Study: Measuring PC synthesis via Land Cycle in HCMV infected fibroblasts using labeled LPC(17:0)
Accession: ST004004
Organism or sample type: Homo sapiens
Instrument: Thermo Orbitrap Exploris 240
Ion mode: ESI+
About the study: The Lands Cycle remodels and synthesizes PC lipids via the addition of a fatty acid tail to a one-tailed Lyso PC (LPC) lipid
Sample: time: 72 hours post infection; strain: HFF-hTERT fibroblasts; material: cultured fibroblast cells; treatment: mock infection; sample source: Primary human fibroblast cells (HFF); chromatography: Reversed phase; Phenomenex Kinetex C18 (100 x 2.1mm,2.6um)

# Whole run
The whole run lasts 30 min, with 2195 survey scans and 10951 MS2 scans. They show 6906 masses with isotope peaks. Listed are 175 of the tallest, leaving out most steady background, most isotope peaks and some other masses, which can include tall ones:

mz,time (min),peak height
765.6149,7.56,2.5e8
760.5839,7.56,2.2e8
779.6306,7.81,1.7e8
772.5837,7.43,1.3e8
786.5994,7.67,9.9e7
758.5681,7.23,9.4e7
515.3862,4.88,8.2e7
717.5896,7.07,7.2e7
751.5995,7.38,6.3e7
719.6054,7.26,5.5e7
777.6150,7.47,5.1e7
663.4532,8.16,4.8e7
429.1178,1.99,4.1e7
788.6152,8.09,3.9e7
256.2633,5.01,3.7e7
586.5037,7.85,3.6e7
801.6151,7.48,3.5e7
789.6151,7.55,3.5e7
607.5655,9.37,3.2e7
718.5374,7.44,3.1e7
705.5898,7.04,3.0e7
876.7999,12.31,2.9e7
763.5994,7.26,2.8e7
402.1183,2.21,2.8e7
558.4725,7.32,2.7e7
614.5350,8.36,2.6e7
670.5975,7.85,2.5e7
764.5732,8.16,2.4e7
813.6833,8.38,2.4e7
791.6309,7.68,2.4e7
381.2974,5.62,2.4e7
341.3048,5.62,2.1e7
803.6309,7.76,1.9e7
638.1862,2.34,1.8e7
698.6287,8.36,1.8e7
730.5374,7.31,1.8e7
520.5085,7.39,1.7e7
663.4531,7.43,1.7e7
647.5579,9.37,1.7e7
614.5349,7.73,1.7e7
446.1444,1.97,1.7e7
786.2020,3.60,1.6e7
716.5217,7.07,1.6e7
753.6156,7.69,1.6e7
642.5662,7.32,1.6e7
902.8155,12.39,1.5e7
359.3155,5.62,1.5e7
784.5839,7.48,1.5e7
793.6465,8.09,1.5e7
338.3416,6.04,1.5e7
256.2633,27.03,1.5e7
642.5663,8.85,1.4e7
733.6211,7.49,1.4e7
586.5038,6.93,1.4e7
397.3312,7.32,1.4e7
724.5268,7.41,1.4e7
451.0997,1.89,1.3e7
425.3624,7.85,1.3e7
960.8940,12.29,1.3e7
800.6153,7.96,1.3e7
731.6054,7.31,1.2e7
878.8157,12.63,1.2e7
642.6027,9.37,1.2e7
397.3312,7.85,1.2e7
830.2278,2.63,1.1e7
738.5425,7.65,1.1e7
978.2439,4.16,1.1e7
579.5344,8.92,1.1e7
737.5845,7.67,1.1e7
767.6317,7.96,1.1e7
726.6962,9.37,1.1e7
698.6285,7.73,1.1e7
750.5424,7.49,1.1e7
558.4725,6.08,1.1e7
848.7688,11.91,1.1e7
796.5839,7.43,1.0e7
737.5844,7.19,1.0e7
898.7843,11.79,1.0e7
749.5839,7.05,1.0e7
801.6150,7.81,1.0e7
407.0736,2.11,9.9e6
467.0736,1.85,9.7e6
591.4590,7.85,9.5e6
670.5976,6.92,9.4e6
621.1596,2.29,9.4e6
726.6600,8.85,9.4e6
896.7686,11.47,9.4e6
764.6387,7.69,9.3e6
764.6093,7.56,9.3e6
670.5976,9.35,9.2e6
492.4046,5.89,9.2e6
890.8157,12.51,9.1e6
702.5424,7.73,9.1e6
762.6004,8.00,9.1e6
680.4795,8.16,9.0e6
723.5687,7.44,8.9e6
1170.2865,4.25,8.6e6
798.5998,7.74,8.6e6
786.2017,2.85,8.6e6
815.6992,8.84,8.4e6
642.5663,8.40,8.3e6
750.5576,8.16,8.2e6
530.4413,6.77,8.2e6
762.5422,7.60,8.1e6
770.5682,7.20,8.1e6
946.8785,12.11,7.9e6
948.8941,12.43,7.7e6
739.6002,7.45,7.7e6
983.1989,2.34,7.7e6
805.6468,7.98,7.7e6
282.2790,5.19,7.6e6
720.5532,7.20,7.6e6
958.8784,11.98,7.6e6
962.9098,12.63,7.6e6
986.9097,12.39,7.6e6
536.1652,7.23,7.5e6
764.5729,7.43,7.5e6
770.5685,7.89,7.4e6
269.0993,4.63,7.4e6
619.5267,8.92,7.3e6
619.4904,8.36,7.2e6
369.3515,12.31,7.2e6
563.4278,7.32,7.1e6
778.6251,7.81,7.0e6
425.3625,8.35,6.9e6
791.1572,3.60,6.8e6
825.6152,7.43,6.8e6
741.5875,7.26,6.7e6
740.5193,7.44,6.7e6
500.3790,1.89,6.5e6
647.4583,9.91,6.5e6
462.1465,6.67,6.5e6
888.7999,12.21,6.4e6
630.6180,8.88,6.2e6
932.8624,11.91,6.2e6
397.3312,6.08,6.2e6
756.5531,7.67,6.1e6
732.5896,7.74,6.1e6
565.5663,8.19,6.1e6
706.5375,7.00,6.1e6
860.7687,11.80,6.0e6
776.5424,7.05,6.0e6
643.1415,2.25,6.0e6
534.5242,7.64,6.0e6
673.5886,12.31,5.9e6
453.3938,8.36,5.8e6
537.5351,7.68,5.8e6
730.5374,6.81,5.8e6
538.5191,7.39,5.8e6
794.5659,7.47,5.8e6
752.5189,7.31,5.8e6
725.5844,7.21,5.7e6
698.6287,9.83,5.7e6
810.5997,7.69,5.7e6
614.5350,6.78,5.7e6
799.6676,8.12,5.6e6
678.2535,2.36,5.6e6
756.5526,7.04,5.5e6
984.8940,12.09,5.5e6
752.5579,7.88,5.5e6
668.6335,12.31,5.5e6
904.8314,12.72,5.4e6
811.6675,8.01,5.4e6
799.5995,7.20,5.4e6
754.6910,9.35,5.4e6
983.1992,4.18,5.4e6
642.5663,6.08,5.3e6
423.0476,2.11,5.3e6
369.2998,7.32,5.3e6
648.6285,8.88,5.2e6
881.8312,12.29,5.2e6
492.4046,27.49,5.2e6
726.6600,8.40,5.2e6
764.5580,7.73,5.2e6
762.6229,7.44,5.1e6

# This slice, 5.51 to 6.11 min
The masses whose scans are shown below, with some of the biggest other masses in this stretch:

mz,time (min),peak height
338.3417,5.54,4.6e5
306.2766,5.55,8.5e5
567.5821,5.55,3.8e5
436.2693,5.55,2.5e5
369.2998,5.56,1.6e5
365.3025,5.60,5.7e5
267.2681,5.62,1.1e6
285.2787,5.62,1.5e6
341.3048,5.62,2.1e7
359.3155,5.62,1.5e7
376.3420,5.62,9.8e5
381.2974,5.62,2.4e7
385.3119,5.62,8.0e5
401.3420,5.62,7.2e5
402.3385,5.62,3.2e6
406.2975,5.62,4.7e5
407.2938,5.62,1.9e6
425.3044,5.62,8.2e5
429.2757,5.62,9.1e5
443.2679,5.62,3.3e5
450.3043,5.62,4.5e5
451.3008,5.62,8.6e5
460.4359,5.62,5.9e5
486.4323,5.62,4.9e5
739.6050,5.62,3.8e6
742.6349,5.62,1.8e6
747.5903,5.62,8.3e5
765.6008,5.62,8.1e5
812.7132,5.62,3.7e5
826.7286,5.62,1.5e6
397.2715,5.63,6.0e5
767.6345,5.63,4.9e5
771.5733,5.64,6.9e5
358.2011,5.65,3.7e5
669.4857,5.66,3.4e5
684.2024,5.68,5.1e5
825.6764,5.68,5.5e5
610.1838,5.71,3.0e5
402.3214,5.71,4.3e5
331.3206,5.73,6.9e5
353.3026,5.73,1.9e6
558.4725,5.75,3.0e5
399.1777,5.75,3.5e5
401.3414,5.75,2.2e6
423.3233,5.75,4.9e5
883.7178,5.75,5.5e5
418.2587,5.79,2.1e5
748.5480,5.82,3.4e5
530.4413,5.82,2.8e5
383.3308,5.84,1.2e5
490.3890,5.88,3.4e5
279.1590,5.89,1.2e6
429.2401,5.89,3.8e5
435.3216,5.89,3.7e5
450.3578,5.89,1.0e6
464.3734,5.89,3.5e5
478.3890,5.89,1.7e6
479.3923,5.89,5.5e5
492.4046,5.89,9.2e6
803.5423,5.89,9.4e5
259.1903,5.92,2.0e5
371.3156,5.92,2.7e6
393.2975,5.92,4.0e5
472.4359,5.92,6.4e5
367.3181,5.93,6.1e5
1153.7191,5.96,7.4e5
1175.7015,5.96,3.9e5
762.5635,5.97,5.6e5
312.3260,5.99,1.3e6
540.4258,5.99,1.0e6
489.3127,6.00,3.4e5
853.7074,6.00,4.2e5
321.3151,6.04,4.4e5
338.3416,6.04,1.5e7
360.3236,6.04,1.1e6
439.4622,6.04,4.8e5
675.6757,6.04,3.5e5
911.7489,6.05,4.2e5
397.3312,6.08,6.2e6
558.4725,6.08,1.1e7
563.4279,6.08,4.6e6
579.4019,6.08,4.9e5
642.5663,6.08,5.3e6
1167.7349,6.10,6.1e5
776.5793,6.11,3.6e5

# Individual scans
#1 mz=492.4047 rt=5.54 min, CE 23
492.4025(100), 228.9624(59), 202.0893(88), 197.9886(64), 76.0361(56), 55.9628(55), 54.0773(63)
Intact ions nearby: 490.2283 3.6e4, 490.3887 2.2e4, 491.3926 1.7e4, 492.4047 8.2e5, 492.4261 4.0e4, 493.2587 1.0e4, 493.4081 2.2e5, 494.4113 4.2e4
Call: Ion formula probably C30H54NO4+. A better scan would help confirm this. Much of the strong signal is not assigned to this ion.

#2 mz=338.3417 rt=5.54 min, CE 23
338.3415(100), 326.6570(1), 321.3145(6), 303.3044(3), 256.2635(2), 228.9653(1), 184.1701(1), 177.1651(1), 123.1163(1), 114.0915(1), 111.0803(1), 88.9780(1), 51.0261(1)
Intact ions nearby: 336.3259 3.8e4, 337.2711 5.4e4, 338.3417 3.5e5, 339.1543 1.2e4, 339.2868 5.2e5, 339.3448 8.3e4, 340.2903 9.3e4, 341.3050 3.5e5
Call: A weak lead: FA 22:1 amide, C22H43NO, [M+H]+.
Fragment ions: 338.3415 precursor; 321.3145 C22H41O+ loss of NH3; 303.3044 C22H39+ loss of H2O + NH3; 256.2635 C16H34NO+ loss of C6H10; 184.1701 C11H22NO+ loss of C11H22; 123.1163 C9H15+; 114.0915 C6H12NO+; 111.0803 C7H11O+

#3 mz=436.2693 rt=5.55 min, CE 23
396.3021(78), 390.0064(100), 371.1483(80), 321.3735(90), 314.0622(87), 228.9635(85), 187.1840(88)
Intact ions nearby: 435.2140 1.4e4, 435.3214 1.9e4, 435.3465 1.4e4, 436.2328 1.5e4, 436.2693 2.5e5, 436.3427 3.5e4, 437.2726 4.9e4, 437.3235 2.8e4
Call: Ion formula probably C24H38NO6+. A better scan would help confirm this. Much of the strong signal is not assigned to this ion.

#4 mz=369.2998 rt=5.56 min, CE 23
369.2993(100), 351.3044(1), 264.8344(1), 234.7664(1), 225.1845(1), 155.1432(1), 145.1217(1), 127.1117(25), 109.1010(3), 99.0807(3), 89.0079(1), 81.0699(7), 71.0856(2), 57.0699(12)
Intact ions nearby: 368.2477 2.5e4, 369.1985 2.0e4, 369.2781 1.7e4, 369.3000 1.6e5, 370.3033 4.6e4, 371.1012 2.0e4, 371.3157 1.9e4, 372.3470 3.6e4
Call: Ion formula probably C22H41O4+.
Fragment ions: 369.2993 precursor; 225.1845 C14H25O2+ loss of C8H16O2; 155.1432 C10H19O+; 145.1217 C8H17O2+; 127.1117 C8H15O+; 109.1010 C8H13+; 99.0807 C6H11O+; 81.0699 C6H9+; 71.0856 C5H11+; 57.0699 C4H9+

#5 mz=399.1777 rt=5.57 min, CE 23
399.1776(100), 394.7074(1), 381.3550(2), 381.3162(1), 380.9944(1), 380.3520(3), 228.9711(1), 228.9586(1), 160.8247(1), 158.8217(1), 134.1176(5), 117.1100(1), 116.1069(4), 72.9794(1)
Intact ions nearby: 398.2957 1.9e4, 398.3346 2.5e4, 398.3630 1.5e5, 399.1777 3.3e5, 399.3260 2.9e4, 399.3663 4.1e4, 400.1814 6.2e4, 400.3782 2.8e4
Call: No formula scored well. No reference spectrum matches.

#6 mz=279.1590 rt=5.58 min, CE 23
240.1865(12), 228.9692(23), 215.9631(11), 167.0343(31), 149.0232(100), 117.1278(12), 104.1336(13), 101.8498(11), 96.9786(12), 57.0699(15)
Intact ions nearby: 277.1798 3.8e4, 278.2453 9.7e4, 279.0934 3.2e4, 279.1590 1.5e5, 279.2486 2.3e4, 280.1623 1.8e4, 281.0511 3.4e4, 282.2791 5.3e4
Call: [M+H]+ of C16H22O4; a weak lead is MEHP, CCCCC(CC)COC(=O)c1ccccc1C(=O)O or something close to it. Likely class: Benzene and substituted derivatives.
Ranked candidates for C16H22O4 [M+H]+: 0.31 MEHP, CCCCC(CC)COC(=O)c1ccccc1C(=O)O; 0.04 Octyl hydrogen phthalate, CCCCCCCCOC(=O)c1ccccc1C(=O)O; 0.65 not listed
Fragment ions: 167.0343 C8H7O4+ loss of C8H16; 149.0232 C8H5O3+ loss of C8H18O; 117.1278 C7H17O+ loss of C9H6O3; 57.0699 C4H9+

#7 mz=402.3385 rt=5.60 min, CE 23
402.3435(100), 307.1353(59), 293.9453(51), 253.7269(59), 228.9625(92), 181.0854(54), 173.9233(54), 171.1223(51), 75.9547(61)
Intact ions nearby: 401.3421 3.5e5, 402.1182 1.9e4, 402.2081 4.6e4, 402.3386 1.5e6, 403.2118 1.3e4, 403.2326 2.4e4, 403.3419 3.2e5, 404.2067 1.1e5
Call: Ion formula probably C23H46NO4+. The selected precursor is its M+2 isotope peak.

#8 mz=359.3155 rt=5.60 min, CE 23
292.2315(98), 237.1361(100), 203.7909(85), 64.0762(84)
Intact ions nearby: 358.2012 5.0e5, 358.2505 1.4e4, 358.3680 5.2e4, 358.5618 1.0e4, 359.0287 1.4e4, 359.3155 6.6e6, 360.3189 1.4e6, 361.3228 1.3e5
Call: Ion formula probably C21H43O4+. Much of the strong signal is not assigned to this ion.

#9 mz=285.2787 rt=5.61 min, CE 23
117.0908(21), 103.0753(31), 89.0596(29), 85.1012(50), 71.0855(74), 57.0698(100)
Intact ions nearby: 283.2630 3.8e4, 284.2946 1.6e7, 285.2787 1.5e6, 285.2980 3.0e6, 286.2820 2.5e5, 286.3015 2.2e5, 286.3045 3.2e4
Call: [M+H]+ of C18H36O2; a weak lead is stearic acid, CCCCCCCCCCCCCCCCCC(=O)O or something close to it. Likely class: Fatty Acyls. The spectrum may be mixed.
Fragment ions: 117.0908 C6H13O2+ loss of C12H24; 103.0753 C5H11O2+ loss of C13H26; 85.1012 C6H13+; 71.0855 C5H11+; 57.0698 C4H9+

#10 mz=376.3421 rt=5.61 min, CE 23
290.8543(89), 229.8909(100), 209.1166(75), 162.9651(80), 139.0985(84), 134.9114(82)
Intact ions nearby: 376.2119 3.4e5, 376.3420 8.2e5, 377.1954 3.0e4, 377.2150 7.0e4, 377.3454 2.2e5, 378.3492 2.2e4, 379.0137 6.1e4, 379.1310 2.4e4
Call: Ion formula probably C21H46NO4+. A better scan would help confirm this. Much of the strong signal is not assigned to this ion.

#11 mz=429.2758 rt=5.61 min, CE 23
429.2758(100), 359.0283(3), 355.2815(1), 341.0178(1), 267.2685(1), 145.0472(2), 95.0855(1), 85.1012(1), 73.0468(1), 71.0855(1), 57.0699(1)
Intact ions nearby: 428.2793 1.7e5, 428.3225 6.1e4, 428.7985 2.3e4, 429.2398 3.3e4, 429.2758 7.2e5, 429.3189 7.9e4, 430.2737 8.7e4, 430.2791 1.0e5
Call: Likely siloxane background ion.

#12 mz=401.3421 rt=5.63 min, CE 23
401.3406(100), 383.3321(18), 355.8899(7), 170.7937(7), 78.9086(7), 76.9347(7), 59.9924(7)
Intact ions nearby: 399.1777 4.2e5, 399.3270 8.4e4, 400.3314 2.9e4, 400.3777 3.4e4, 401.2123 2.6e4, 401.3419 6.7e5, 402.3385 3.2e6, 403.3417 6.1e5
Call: Ion formula probably C27H45O2+. A better scan would help confirm this.

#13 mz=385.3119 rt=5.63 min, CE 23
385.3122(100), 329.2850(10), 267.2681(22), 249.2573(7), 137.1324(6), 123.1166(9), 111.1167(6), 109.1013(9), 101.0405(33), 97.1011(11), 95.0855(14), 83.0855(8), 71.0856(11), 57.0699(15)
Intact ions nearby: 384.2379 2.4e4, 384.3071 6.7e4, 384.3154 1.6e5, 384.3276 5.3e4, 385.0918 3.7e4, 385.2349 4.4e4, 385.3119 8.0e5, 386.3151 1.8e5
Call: No formula scored well. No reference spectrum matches.

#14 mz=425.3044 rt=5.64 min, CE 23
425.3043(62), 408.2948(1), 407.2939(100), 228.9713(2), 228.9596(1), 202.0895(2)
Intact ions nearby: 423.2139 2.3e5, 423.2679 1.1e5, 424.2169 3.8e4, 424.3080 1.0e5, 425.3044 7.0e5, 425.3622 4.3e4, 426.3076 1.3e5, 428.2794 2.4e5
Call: Ion formula probably C28H41O3+. A better scan would help confirm this.
Fragment ions: 425.3043 precursor; 407.2939 C28H39O2+ loss of H2O

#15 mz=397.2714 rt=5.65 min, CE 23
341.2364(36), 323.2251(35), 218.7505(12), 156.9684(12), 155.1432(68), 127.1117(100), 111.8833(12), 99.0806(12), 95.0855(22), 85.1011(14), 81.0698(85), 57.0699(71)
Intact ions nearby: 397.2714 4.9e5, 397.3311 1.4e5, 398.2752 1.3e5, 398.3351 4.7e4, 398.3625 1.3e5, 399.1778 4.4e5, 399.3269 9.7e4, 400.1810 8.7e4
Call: Comes out with scan 8, and the two masses fit one molecule, C21H42O4, as [M+H]+ there and [M+K]+ here. That would make the ion C21H42KO4+.
Fragment ions: 155.1432 C10H19O+; 127.1117 C8H15O+; 99.0806 C6H11O+; 95.0855 C7H11+; 85.1011 C6H13+; 81.0698 C6H9+; 57.0699 C4H9+

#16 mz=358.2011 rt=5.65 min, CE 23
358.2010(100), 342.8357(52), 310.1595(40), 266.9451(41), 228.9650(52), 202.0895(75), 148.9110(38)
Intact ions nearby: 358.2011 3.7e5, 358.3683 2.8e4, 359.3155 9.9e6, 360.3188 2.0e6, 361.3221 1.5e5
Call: Composition C21H28NO4+; not identified further. A better scan would help confirm this.

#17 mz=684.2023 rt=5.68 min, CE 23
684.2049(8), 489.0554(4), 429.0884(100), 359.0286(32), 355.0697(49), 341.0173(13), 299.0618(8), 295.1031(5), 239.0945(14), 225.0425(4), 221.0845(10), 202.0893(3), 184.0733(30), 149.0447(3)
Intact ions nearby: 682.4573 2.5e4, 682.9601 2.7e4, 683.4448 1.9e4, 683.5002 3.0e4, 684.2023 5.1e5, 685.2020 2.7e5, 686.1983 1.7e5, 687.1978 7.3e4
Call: Likely siloxane background ion.

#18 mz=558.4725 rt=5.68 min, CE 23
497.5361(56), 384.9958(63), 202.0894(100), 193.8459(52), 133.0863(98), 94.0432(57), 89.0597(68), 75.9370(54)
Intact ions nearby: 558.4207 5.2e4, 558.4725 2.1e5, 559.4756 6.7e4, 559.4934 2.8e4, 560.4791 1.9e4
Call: Ion formula probably C32H64NO6+. A better scan would help confirm this. Much of the strong signal is not assigned to this ion.

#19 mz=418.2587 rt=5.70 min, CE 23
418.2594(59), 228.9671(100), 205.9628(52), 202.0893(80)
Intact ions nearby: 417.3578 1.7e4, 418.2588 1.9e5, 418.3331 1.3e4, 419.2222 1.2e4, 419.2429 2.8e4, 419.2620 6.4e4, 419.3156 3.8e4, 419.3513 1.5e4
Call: Ion formula probably C24H36NO5+. Much of the strong signal is not assigned to this ion.

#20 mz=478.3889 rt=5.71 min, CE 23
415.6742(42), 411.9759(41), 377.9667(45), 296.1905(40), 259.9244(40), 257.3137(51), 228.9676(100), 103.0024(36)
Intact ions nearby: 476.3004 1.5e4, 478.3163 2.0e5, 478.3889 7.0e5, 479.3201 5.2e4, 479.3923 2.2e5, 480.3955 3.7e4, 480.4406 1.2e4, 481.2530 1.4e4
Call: Ion formula probably C29H52NO4+. Much of the strong signal is not assigned to this ion.

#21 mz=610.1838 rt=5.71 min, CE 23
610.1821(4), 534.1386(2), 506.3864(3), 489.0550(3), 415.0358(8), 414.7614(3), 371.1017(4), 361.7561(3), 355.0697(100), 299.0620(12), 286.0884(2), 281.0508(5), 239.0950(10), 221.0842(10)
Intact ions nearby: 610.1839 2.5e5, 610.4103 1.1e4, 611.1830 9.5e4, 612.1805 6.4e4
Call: Likely siloxane background ion.

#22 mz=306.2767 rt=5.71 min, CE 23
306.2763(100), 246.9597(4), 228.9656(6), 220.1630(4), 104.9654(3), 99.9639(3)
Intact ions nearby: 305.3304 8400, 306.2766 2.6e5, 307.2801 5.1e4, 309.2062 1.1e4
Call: Composition C18H37NNaO+; not identified further. This ion alone may not settle the call.

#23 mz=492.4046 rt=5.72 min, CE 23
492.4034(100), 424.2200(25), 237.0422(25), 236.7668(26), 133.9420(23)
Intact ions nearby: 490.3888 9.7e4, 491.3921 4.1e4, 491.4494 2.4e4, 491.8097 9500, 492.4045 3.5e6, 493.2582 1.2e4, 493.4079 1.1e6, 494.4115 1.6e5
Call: Ion formula probably C30H54NO4+. A better scan would help confirm this.

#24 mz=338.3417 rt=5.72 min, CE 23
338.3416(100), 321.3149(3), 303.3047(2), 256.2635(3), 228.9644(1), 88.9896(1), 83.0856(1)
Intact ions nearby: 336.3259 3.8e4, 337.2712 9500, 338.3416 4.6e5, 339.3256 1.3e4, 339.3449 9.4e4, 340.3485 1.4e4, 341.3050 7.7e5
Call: A weak lead: FA 22:1 amide, C22H43NO, [M+H]+.
Fragment ions: 338.3416 precursor; 321.3149 C22H41O+ loss of NH3; 303.3047 C22H39+ loss of H2O + NH3; 256.2635 C16H34NO+ loss of C6H10; 83.0856 C6H11+

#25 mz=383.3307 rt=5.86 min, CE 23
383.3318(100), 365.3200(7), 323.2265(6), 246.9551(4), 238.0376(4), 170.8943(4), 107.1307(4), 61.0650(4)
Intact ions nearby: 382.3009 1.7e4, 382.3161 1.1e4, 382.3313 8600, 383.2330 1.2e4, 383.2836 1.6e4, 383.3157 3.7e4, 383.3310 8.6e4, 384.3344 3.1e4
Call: C27H43O+; most likely C27H42O as [M+H]+. No structure assigned.

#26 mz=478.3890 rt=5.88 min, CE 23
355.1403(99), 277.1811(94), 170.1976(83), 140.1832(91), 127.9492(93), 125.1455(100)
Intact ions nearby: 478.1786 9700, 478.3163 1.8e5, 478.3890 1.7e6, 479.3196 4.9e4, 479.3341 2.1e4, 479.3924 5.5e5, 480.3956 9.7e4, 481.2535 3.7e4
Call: Ion formula probably C29H52NO4+. Much of the strong signal is not assigned to this ion.

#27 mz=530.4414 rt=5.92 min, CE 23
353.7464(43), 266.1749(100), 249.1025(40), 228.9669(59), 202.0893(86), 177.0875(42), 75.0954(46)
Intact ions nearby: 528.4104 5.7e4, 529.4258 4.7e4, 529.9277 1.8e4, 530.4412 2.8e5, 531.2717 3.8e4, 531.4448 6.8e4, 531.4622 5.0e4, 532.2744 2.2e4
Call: Ion formula probably C30H60NO6+. A better scan would help confirm this. Much of the strong signal is not assigned to this ion.

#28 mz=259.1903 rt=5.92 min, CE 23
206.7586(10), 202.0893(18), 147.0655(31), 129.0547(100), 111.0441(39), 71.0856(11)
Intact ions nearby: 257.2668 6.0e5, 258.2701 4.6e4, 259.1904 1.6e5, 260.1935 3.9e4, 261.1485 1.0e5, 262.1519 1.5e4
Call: C14H27O4+; most likely C14H26O4 as [M+H]+. No structure assigned. Likely class: Fatty Acyls.
Ranked candidates for C14H26O4 [M+H]+: 0.29 Diisobutyl adipate, CC(C)COC(=O)CCCCC(=O)OCC(C)C; 0.07 dibutyladipate, CCCCOC(=O)CCCCC(=O)OCCCC; 0.05 Mono(2-ethylhexyl) adipate, CCCCC(CC)COC(=O)CCCCC(=O)O; 0.59 not listed
Fragment ions: 147.0655 C6H11O4+ loss of C8H16; 129.0547 C6H9O3+ loss of C8H18O; 111.0441 C6H7O2+; 71.0856 C5H11+ loss of C9H16O4

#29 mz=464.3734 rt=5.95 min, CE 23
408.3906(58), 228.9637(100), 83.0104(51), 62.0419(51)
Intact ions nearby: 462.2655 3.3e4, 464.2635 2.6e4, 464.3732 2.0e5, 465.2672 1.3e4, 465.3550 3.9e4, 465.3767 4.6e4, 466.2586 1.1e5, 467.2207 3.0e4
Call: Ion formula probably C28H50NO4+. Much of the strong signal is not assigned to this ion.

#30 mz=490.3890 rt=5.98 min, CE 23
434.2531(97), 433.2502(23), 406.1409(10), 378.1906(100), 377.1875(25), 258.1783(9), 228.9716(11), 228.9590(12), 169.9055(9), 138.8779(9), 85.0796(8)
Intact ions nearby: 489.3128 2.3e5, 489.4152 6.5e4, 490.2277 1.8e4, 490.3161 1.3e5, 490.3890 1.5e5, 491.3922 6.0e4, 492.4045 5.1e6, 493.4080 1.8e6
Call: Ion formula probably C30H52NO4+. A better scan would help confirm this. Much of the strong signal is not assigned to this ion. The spectrum may be mixed.

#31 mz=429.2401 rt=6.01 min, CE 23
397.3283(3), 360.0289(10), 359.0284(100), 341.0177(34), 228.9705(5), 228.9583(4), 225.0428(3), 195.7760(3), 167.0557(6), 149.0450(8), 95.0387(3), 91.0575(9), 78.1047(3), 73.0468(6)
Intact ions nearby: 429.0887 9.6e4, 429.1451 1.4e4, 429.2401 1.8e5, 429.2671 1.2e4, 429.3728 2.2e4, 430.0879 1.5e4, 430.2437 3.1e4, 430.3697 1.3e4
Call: Likely siloxane background ion.

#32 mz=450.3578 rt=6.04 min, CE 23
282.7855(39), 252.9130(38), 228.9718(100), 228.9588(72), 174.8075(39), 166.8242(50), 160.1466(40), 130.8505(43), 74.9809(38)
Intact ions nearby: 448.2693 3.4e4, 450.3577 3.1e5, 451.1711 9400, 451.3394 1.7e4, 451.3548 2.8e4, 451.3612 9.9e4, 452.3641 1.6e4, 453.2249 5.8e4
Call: Ion formula probably C27H48NO4+. A better scan would help confirm this. Much of the strong signal is not assigned to this ion.

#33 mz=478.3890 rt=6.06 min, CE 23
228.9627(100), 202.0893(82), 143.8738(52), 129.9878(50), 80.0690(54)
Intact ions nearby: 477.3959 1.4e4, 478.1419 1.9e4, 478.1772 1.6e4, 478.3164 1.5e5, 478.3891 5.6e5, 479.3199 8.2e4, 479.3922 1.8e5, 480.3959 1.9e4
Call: Ion formula probably C29H52NO4+. Much of the strong signal is not assigned to this ion.

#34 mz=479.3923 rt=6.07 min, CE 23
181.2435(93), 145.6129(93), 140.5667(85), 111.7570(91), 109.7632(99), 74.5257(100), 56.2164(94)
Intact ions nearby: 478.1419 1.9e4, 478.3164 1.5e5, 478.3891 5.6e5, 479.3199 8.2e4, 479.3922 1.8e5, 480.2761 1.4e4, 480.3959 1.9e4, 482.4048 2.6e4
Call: Ion formula probably C29H52NO4+. The selected precursor is its M+1 isotope peak.

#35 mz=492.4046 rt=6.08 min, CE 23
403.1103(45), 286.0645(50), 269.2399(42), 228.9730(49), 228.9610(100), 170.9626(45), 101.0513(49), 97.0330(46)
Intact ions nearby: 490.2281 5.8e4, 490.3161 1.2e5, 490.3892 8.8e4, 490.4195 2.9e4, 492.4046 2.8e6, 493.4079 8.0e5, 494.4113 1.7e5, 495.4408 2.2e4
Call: Ion formula probably C30H54NO4+. A better scan would help confirm this. Much of the strong signal is not assigned to this ion.

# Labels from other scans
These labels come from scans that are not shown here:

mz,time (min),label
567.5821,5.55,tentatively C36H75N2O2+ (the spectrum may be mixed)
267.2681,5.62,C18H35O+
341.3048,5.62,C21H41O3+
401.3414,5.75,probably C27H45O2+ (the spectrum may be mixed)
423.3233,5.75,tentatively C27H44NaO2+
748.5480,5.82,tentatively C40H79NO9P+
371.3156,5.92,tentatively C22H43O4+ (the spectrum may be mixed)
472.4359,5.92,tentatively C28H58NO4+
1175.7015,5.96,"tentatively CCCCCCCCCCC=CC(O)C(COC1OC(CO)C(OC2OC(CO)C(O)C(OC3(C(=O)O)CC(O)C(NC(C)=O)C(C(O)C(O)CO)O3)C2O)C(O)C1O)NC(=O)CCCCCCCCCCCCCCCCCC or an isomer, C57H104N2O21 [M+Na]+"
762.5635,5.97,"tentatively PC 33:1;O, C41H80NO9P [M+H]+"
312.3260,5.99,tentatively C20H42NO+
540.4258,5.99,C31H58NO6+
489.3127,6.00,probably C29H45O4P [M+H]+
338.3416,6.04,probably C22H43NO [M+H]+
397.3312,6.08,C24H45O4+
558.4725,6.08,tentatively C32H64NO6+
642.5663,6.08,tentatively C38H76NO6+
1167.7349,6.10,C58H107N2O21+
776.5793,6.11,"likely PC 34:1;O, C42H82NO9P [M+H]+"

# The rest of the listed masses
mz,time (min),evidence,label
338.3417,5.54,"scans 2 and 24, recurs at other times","tentatively FA 22:1 amide, C22H43NO [M+H]+, usually a lab contaminant (perhaps background, or a peak's tail)"
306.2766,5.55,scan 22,probably C18H37NNaO+
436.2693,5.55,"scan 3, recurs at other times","tentatively C24H38NO6+ (the spectrum may be mixed) (perhaps background, or a peak's tail)"
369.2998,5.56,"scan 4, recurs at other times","tentatively C22H41O4+ (perhaps background, or a peak's tail)"
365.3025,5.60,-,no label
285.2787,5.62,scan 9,"tentatively stearic acid or an isomer, C18H36O2 [M+H]+ (the spectrum may be mixed)"
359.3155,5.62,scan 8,"tentatively C21H43O4+ (the spectrum may be mixed), which with 381.2974, 397.2715 and 739.6050 fits [M+H]+ of C21H42O4"
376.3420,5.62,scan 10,tentatively C21H46NO4+ (the spectrum may be mixed)
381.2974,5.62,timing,probably [M+Na]+ of the molecule that gives 359.3155 (tentatively C21H42O4)
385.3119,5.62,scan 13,no label
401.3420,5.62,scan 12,tentatively C27H45O2+
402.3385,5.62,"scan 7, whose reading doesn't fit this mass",no label
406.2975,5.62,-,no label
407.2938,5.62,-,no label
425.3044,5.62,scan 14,tentatively C28H41O3+
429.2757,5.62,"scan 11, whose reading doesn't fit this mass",no label
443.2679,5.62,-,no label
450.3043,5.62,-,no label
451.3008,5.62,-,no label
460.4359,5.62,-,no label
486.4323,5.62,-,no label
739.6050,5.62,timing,probably [2M+Na]+ of the molecule that gives 359.3155 (tentatively C21H42O4)
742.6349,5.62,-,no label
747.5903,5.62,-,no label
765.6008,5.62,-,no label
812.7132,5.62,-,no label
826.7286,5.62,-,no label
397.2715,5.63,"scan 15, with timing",probably [M+K]+ of the molecule that gives 359.3155 (tentatively C21H42O4)
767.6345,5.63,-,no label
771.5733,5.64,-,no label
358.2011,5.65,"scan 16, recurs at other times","probably C21H28NO4+ (perhaps background, or a peak's tail)"
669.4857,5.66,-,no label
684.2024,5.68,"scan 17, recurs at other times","probably a siloxane background ion (perhaps background, or a peak's tail)"
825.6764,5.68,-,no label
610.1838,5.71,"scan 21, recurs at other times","probably a siloxane background ion (perhaps background, or a peak's tail)"
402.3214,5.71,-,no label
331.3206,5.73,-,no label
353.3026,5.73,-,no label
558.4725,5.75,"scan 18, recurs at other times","tentatively C32H64NO6+ (the spectrum may be mixed) (perhaps background, or a peak's tail)"
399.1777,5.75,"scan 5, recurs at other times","no label (perhaps background, or a peak's tail)"
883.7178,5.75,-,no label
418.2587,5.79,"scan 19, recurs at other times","tentatively C24H36NO5+ (the spectrum may be mixed) (perhaps background, or a peak's tail)"
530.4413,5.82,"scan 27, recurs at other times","tentatively C30H60NO6+ (the spectrum may be mixed) (perhaps background, or a peak's tail)"
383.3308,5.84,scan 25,probably C27H42O [M+H]+
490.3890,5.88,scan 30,tentatively C30H52NO4+ (the spectrum may be mixed)
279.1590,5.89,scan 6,"tentatively MEHP or an isomer, C16H22O4 [M+H]+, usually a lab contaminant"
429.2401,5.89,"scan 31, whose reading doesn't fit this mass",no label
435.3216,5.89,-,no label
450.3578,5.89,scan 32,tentatively C27H48NO4+ (the spectrum may be mixed)
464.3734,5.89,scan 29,tentatively C28H50NO4+ (the spectrum may be mixed)
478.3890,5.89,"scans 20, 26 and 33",tentatively C29H52NO4+ (the spectrum may be mixed)
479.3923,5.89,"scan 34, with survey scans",probably an isotope peak of 478.3890
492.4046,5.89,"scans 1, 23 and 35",tentatively C30H54NO4+ (the spectrum may be mixed)
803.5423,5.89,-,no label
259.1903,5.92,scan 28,probably C14H26O4 [M+H]+
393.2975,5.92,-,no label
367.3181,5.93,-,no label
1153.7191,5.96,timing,probably [M+H]+ of the molecule that gives 1175.7015 (C57H104N2O21)
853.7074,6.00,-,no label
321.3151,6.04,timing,probably [M+H-NH3]+ of the molecule that gives 338.3416 (C22H43NO)
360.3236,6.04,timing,probably [M+Na]+ of the molecule that gives 338.3416 (C22H43NO)
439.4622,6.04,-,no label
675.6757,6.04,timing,probably [2M+H]+ of the molecule that gives 338.3416 (C22H43NO)
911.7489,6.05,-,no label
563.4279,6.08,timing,probably [M+Na]+ of the molecule that gives 558.4725 (tentatively C32H60O6)
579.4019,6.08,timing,probably [M+K]+ of the molecule that gives 558.4725 (tentatively C32H60O6)

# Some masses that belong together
- At 5.62 min, 4 masses probably come from one molecule, C21H42O4: 359.3155 [M+H]+, 381.2974 [M+Na]+, 397.2715 [M+K]+ and 739.6050 [2M+Na]+.
- At 5.96 min, 2 masses probably come from one molecule, tentatively CCCCCCCCCCC=CC(O)C(COC1OC(CO)C(OC2OC(CO)C(O)C(OC3(C(=O)O)CC(O)C(NC(C)=O)C(C(O)C(O)CO)O3)C2O)C(O)C1O)NC(=O)CCCCCCCCCCCCCCCCCC or an isomer (C57H104N2O21): 1175.7015 [M+Na]+ and 1153.7191 [M+H]+.
- At 6.04 min, 4 masses probably come from one molecule, C22H43NO: 338.3416 [M+H]+, 360.3236 [M+Na]+, 675.6757 [2M+H]+ and 321.3151 [M+H-NH3]+.
- At 6.08 min, 3 masses probably come from one molecule, C32H60O6: 558.4725 [M+NH4]+, 563.4279 [M+Na]+ and 579.4019 [M+K]+.